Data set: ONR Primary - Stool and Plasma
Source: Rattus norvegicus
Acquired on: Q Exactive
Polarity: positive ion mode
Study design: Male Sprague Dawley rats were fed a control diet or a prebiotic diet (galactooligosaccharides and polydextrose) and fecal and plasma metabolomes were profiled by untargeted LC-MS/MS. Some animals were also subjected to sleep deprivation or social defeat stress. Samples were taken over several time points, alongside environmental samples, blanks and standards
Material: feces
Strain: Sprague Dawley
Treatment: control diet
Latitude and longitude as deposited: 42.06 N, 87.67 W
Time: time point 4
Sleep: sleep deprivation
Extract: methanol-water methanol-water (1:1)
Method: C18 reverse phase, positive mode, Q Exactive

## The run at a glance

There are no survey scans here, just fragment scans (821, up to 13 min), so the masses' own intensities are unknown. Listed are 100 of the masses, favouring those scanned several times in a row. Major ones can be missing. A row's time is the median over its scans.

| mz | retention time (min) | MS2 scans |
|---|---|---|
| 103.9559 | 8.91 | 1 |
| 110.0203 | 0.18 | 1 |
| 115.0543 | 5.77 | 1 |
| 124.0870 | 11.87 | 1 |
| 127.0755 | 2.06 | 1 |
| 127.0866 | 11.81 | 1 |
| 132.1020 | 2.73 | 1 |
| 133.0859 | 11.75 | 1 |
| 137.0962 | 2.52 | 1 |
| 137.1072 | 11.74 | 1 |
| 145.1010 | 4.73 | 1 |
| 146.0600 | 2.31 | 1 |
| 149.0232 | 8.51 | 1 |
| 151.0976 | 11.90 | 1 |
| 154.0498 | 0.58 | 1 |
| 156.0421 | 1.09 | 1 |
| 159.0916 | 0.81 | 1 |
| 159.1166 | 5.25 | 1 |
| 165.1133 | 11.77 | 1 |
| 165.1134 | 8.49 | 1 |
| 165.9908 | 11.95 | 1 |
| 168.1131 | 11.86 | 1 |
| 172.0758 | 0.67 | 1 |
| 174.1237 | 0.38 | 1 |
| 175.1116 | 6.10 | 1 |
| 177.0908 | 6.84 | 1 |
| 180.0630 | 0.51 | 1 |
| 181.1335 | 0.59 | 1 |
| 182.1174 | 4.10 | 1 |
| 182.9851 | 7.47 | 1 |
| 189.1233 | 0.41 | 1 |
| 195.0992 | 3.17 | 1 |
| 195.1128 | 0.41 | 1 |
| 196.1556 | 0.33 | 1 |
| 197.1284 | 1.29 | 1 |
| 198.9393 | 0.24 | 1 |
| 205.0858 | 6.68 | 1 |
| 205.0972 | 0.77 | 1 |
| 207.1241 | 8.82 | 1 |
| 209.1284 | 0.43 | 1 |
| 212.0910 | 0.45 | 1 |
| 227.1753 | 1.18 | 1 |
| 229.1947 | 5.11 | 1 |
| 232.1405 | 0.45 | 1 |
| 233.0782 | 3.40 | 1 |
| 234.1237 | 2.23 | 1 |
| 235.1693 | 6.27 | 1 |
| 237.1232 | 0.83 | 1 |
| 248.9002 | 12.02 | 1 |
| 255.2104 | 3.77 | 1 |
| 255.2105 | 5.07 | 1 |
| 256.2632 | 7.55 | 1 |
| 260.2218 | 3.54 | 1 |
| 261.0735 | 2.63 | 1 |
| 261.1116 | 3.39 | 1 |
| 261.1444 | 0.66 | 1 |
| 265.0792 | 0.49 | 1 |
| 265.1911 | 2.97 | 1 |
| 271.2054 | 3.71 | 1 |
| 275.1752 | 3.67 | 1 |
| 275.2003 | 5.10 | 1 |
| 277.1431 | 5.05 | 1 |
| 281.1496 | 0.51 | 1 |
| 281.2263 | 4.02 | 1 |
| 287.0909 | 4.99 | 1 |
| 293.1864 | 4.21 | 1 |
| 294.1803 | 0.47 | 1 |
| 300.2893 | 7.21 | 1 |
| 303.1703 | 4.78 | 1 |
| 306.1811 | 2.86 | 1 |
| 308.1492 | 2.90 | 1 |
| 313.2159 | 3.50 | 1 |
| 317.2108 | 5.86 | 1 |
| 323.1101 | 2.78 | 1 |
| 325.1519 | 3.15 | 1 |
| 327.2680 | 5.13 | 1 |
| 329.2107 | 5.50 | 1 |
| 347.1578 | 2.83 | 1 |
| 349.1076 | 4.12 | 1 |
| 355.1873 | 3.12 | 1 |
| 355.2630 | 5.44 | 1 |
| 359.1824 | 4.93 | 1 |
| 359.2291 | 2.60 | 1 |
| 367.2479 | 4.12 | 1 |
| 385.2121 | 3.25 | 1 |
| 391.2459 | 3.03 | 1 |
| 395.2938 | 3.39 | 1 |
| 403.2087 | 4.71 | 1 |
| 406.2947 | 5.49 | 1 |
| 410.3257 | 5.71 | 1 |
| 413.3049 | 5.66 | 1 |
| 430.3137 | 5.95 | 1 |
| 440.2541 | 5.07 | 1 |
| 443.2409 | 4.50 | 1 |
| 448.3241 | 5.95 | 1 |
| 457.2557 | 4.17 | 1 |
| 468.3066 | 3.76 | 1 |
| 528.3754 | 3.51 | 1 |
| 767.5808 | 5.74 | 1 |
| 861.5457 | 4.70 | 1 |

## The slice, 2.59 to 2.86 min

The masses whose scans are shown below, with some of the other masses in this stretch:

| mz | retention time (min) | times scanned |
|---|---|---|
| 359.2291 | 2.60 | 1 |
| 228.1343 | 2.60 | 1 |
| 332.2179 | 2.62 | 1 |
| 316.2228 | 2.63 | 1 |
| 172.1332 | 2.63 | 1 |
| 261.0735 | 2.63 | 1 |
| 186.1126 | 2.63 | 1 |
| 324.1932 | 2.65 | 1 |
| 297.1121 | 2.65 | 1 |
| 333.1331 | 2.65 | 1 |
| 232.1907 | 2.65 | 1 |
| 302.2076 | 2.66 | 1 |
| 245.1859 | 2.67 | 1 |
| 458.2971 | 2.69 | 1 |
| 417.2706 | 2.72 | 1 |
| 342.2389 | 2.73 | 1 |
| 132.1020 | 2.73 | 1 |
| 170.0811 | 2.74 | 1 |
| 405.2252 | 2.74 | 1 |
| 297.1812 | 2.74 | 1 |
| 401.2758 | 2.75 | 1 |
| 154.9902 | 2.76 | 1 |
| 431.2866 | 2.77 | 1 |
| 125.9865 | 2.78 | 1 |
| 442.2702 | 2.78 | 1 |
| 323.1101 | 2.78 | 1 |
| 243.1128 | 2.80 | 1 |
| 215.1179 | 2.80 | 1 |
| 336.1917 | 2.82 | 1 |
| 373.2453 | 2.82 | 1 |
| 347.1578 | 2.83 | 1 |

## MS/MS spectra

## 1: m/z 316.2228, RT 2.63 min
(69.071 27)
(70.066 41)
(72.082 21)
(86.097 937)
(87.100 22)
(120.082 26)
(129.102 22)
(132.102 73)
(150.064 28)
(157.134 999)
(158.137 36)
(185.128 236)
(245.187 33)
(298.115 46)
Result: Ion C15H30N3O4+, likely [M+H]+ of C15H29N3O4; structure open.
Candidates for C15H29N3O4 [M+H]+, with the chance of each:
  0.08 Ala-Ile-Ile, CCC(C)C(NC(=O)C(NC(=O)C(C)N)C(C)CC)C(=O)O
  0.06 Ala-Ile-Leu, CCC(C)C(NC(=O)C(C)N)C(=O)NC(CC(C)C)C(=O)O
  0.05 Ala-Leu-Ile, CCC(C)C(NC(=O)C(CC(C)C)NC(=O)C(C)N)C(=O)O
  0.03 Ala-Leu-Leu, CC(C)CC(NC(=O)C(CC(C)C)NC(=O)C(C)N)C(=O)O
  0.78 none of these
Fragment ions:
  185.128 = C9H17N2O2+
  157.134 = C8H17N2O+
  132.102 = C6H14NO2+
  86.097 = C5H12N+
  70.066 = C4H8N+

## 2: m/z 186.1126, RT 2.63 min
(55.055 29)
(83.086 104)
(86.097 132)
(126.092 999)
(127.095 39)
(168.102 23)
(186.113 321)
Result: Ion C9H16NO3+, likely [M+H]+ of C9H15NO3; structure open.
Fragment ions:
  186.113 = precursor
  126.092 = C7H12NO+ (C2H4O2 lost)
  86.097 = C5H12N+
  83.086 = C6H11+

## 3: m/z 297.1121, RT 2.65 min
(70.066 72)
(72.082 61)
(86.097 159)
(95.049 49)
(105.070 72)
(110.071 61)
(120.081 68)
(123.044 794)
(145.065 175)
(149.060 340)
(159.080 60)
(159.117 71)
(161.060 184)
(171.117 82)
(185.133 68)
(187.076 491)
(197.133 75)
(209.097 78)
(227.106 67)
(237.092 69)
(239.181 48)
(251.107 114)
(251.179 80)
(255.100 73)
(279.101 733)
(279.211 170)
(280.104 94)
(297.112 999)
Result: Formula only (level 4): ion C18H17O4+; adduct uncertain.
Fragment ions:
  297.112 = precursor
  279.101 = C18H15O3+ (H2O lost)
  251.107 = C17H15O2+ (CH2O2 lost)
  237.092 = C16H13O2+ (C2H4O2 lost)
  227.106 = C15H15O2+ (C3H2O2 lost)
  209.097 = C15H13O+ (C3H4O3 lost)
  197.133 = C15H17+ (C3O4 lost)
  187.076 = C12H11O2+
  161.060 = C10H9O2+
  159.080 = C11H11O+
  149.060 = C9H9O2+
  145.065 = C10H9O+
  123.044 = C7H7O2+
  105.070 = C8H9+
  95.049 = C6H7O+

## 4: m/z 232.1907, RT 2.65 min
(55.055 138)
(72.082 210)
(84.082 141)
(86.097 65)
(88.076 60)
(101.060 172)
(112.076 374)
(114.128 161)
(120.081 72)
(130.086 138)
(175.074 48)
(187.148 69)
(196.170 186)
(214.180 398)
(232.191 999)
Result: Ion C12H26NO3+, likely [M+H]+ of C12H25NO3; structure open.
Fragment ions:
  232.191 = precursor
  214.180 = C12H24NO2+ (H2O lost)
  196.170 = C12H22NO+ (2 H2O lost)
  130.086 = C6H12NO2+
  120.081 = C8H10N+
  114.128 = C7H16N+
  112.076 = C6H10NO+
  101.060 = C5H9O2+
  88.076 = C4H10NO+
  86.097 = C5H12N+
  84.082 = C5H10N+
  72.082 = C4H10N+
  55.055 = C4H7+

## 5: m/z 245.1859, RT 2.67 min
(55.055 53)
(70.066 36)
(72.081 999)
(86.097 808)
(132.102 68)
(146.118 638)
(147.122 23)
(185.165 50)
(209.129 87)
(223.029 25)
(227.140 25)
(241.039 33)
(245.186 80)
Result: Ion C12H25N2O3+, likely [M+H]+ of C12H24N2O3; structure open. Class: Carboxylic acids and derivatives.
Fragment ions:
  245.186 = precursor
  185.165 = C10H21N2O+ (C2H4O2 lost)
  146.118 = C7H16NO2+ (C5H9NO lost)
  132.102 = C6H14NO2+
  86.097 = C5H12N+
  72.081 = C4H10N+
  55.055 = C4H7+

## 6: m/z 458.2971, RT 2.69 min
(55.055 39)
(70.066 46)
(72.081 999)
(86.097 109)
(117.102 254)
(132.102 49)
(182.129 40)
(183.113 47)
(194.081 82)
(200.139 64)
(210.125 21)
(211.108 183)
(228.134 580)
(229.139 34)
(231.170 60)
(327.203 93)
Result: Ion C21H40N5O6+, likely [M+H]+ of C21H39N5O6; structure open.
Candidates for C21H39N5O6 [M+H]+, with the chance of each:
  0.07 CC(C)CC(NC(=O)C(NC(=O)C(CCC(N)=O)NC(=O)C(N)C(C)C)C(C)C)C(=O)O (in silico)
  0.03 CCC(C)C(NC(=O)C(NC(=O)C(CCC(N)=O)NC(=O)C(N)C(C)C)C(C)C)C(=O)O (in silico)
  0.90 none of these
Fragment ions:
  327.203 = C15H27N4O4+
  231.170 = C11H23N2O3+
  228.134 = C10H18N3O3+
  211.108 = C10H15N2O3+
  200.139 = C9H18N3O2+
  194.081 = C10H12NO3+
  183.113 = C9H15N2O2+
  182.129 = C9H16N3O+
  132.102 = C6H14NO2+
  117.102 = C5H13N2O+
  86.097 = C5H12N+
  72.081 = C4H10N+
  70.066 = C4H8N+

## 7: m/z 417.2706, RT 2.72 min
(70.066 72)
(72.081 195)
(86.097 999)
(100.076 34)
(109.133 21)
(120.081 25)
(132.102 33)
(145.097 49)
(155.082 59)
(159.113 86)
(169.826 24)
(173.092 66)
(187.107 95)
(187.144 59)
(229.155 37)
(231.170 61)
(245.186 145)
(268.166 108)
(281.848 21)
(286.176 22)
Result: Ion C19H37N4O6+, likely [M+H]+ of C19H36N4O6; structure open. Class: Polypeptides.
Candidates for C19H36N4O6 [M+H]+, with the chance of each:
  0.07 CCC(C)C(NC(=O)C(CC(C)C)NC(=O)C(NC(=O)C(C)N)C(C)O)C(=O)O (in silico)
  0.04 CCC(C)C(NC(=O)C(NC(=O)C(C)N)C(C)O)C(=O)NC(CC(C)C)C(=O)O (in silico)
  0.03 CCC(C)C(NC(=O)C(NC(=O)C(NC(=O)C(C)N)C(C)O)C(C)CC)C(=O)O (in silico)
  0.86 none of these
Fragment ions:
  268.166 = C13H22N3O3+
  245.186 = C12H25N2O3+
  231.170 = C11H23N2O3+
  187.144 = C9H19N2O2+
  187.107 = C8H15N2O3+
  173.092 = C7H13N2O3+
  159.113 = C7H15N2O2+
  155.082 = C7H11N2O2+
  145.097 = C6H13N2O2+
  86.097 = C5H12N+
  72.081 = C4H10N+
  70.066 = C4H8N+

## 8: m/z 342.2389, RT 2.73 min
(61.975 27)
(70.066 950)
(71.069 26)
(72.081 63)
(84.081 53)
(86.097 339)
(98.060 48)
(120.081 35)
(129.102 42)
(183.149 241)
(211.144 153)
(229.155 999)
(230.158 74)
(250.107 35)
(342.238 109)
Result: [M+H]+, C17H31N3O4, CCC(C)C(N)C(=O)N1CCCC1C(=O)NC(C(=O)O)C(C)CC, diprotin A [level 2] Regioisomers cannot be ruled out by MS2.
Fragment ions:
  342.238 = precursor
  229.155 = C11H21N2O3+
  211.144 = C11H19N2O2+
  183.149 = C10H19N2O+
  129.102 = C6H13N2O+
  98.060 = C5H8NO+
  86.097 = C5H12N+
  84.081 = C5H10N+
  72.081 = C4H10N+
  70.066 = C4H8N+

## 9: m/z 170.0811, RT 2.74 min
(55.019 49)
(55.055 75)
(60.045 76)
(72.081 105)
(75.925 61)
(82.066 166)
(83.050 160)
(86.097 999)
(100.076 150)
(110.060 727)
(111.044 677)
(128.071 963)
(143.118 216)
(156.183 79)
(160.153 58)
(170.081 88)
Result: The ion is C8H12NO3+.
Fragment ions:
  170.081 = precursor
  128.071 = C6H10NO2+ (C2H2O lost)
  111.044 = C6H7O2+ (C2H5NO lost)
  110.060 = C6H8NO+ (C2H4O2 lost)
  100.076 = C5H10NO+ (C3H2O2 lost)
  86.097 = C5H12N+ (C3O3 lost)
  83.050 = C5H7O+ (C3H5NO2 lost)
  82.066 = C5H8N+ (C3H4O3 lost)
  72.081 = C4H10N+ (C4H2O3 lost)
  60.045 = C2H6NO+
  55.055 = C4H7+

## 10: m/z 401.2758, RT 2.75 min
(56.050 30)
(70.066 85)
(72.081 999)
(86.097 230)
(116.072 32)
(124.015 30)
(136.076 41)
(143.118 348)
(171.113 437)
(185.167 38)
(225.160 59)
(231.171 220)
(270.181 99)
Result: Ion C19H37N4O5+, likely [M+H]+ of C19H36N4O5; structure open.
Candidates for C19H36N4O5 [M+H]+, with the chance of each:
  0.14 CC(C)CC(NC(=O)C(NC(=O)C(C)NC(=O)C(N)C(C)C)C(C)C)C(=O)O (in silico)
  0.11 CCC(C)C(NC(=O)C(NC(=O)C(C)NC(=O)C(N)C(C)C)C(C)C)C(=O)O
  0.75 none of these
Fragment ions:
  270.181 = C13H24N3O3+
  231.171 = C11H23N2O3+
  225.160 = C12H21N2O2+
  171.113 = C8H15N2O2+
  143.118 = C7H15N2O+
  136.076 = C8H10NO+
  86.097 = C5H12N+
  72.081 = C4H10N+
  70.066 = C4H8N+

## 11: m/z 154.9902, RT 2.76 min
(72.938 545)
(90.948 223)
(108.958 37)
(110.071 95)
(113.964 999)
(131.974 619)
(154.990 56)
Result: Likely inorganic or metal-containing ion.

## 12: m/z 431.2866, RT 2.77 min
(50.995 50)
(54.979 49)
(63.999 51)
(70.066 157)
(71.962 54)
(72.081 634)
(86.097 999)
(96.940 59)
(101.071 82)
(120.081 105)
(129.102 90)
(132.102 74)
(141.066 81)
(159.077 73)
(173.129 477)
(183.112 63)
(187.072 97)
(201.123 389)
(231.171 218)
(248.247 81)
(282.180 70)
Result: Ion C20H39N4O6+, likely [M+H]+ of C20H38N4O6; structure open.
Fragment ions:
  231.171 = C11H23N2O3+
  201.123 = C9H17N2O3+
  187.072 = C7H11N2O4+
  173.129 = C8H17N2O2+
  159.077 = C6H11N2O3+
  141.066 = C6H9N2O2+
  132.102 = C6H14NO2+
  129.102 = C6H13N2O+
  120.081 = C8H10N+
  101.071 = C4H9N2O+
  86.097 = C5H12N+
  72.081 = C4H10N+
  70.066 = C4H8N+

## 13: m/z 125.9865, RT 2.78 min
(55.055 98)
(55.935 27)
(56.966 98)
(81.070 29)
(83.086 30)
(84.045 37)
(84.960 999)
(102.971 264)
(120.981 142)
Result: Reads as calcium adduct ion (CaC3H4NO2+).

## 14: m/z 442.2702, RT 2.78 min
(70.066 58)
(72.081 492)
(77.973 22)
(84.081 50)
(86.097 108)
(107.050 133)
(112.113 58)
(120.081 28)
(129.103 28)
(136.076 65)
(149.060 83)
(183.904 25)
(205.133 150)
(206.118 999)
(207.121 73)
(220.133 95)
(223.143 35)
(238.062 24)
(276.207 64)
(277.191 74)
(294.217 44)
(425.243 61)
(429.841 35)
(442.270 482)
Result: Ion C25H36N3O4+, likely [M+H]+ of C25H35N3O4; structure open.
Candidates for C25H35N3O4 [M+H]+, with the chance of each:
  0.17 NCCCCN(CCCNC(=O)CCc1ccc(O)cc1)C(=O)CCc1ccc(O)cc1 (in silico)
  0.03 O=C(CCc1ccc(O)cc1)NCCCCNCCCNC(=O)CCc1ccc(O)cc1 (in silico)
  0.80 none of these
Fragment ions:
  442.270 = precursor
  425.243 = C25H33N2O4+ (NH3 lost)
  277.191 = C16H25N2O2+
  276.207 = C16H26N3O+
  220.133 = C13H18NO2+
  206.118 = C12H16NO2+
  205.133 = C12H17N2O+
  149.060 = C9H9O2+
  136.076 = C8H10NO+
  112.113 = C7H14N+
  107.050 = C7H7O+
  86.097 = C5H12N+
  84.081 = C5H10N+
  72.081 = C4H10N+
  70.066 = C4H8N+

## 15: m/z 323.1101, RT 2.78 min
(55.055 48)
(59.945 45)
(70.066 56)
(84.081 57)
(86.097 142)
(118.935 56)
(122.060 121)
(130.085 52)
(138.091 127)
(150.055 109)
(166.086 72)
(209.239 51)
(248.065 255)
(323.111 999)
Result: By mass alone: 150.055 C8H8NO2+, 138.091 C8H12NO+, 122.060 C7H8NO+, 86.097 C5H12N+, 84.081 C5H10N+. Formula: undetermined. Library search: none.

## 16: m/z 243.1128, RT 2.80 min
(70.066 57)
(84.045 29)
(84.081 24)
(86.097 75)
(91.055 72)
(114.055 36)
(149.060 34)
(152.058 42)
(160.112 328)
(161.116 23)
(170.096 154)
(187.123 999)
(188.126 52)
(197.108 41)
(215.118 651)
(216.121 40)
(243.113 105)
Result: The ion is C14H15N2O2+.
Fragment ions:
  243.113 = precursor
  215.118 = C13H15N2O+ (CO lost)
  197.108 = C13H13N2+ (CH2O2 lost)
  187.123 = C12H15N2+ (C2O2 lost)
  170.096 = C12H12N+ (C2H3NO2 lost)
  160.112 = C11H14N+ (C3HNO2 lost)
  91.055 = C7H7+
  70.066 = C4H8N+

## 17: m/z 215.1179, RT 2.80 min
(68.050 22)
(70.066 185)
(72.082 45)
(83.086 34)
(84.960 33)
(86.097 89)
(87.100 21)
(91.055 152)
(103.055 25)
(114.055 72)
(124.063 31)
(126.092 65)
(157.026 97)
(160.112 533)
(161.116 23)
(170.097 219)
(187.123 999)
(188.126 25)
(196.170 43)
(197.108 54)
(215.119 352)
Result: The ion is C13H15N2O+.
Fragment ions:
  215.119 = precursor
  197.108 = C13H13N2+ (H2O lost)
  187.123 = C12H15N2+ (CO lost)
  170.097 = C12H12N+ (CH3NO lost)
  160.112 = C11H14N+ (C2HNO lost)
  126.092 = C7H12NO+ (C6H3N lost)
  91.055 = C7H7+
  72.082 = C4H10N+
  70.066 = C4H8N+

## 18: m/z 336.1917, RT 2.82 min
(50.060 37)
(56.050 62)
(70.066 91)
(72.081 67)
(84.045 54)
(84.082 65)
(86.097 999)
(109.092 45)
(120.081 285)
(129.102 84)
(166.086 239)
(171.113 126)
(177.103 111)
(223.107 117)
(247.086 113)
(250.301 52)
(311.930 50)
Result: [M+H]+ of C17H25N3O4; a weak lead is Ile-Gly-Phe, CCC(C)C(N)C(=O)NCC(=O)NC(Cc1ccccc1)C(=O)O or something close to it.
Fragment ions:
  223.107 = C11H15N2O3+
  177.103 = C10H13N2O+
  171.113 = C8H15N2O2+
  166.086 = C9H12NO2+
  129.102 = C6H13N2O+
  120.081 = C8H10N+
  86.097 = C5H12N+
  84.082 = C5H10N+
  84.045 = C4H6NO+
  72.081 = C4H10N+
  70.066 = C4H8N+
  56.050 = C3H6N+

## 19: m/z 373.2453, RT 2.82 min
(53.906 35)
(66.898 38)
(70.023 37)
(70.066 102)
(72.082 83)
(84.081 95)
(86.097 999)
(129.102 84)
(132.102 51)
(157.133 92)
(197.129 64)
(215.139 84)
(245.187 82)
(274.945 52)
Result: Ion C17H33N4O5+, likely [M+H]+ of C17H32N4O5; structure open.
Fragment ions:
  245.187 = C12H25N2O3+
  215.139 = C10H19N2O3+
  197.129 = C10H17N2O2+
  157.133 = C8H17N2O+
  132.102 = C6H14NO2+
  129.102 = C6H13N2O+
  86.097 = C5H12N+
  84.081 = C5H10N+
  72.082 = C4H10N+
  70.066 = C4H8N+

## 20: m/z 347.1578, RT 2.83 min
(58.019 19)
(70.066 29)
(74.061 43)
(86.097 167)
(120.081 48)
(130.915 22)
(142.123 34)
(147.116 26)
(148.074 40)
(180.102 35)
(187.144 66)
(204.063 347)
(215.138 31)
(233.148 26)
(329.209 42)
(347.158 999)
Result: Best ion formula, uncertain: C16H24N2NaO5+. Another ion of the same compound would help confirm this.
Fragment ions:
  347.158 = precursor
  204.063 = C9H11NNaO3+
  187.144 = C9H19N2O2+
  180.102 = C10H14NO2+
  148.074 = C7H11NNaO+
  147.116 = C11H15+
  142.123 = C8H16NO+
  120.081 = C8H10N+
  86.097 = C5H12N+
  74.061 = C3H8NO+
  70.066 = C4H8N+

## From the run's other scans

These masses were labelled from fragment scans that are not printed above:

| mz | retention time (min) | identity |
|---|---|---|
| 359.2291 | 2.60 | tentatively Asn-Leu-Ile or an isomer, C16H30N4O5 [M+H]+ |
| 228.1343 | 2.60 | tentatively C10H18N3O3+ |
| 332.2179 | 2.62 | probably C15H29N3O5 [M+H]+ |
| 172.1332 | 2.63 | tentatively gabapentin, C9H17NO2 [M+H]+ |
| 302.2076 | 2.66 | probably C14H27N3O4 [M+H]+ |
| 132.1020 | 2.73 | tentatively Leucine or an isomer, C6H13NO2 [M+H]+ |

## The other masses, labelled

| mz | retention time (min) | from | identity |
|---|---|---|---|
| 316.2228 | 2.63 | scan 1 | probably C15H29N3O4 [M+H]+ |
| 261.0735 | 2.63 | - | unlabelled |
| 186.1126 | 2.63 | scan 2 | probably C9H15NO3 [M+H]+ |
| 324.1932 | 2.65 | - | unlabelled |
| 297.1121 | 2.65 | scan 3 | C18H17O4+ |
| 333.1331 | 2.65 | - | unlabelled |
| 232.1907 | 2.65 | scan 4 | probably C12H25NO3 [M+H]+ |
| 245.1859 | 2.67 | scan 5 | probably C12H24N2O3 [M+H]+ |
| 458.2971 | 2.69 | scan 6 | probably C21H39N5O6 [M+H]+ |
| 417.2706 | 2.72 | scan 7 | probably C19H36N4O6 [M+H]+ |
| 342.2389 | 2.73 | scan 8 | putatively diprotin A or an isomer, C17H31N3O4 [M+H]+ |
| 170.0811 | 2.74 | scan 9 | C8H12NO3+ |
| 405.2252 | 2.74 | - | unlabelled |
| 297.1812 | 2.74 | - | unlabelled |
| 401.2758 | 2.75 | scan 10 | probably C19H36N4O5 [M+H]+ |
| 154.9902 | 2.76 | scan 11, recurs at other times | probably an inorganic or metal-containing ion (perhaps background, or a peak's tail) |
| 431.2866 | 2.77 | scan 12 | probably C20H38N4O6 [M+H]+ |
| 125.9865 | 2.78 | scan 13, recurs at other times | probably a calcium adduct ion (perhaps background, or a peak's tail) |
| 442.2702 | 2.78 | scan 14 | probably C25H35N3O4 [M+H]+ |
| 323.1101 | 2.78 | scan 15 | unlabelled |
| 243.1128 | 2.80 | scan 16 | C14H15N2O2+ |
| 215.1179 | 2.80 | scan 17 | C13H15N2O+ |
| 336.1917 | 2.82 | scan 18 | tentatively Ile-Gly-Phe or an isomer, C17H25N3O4 [M+H]+ |
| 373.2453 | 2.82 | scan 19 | probably C17H32N4O5 [M+H]+ |
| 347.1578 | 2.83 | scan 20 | tentatively C16H24N2NaO5+ |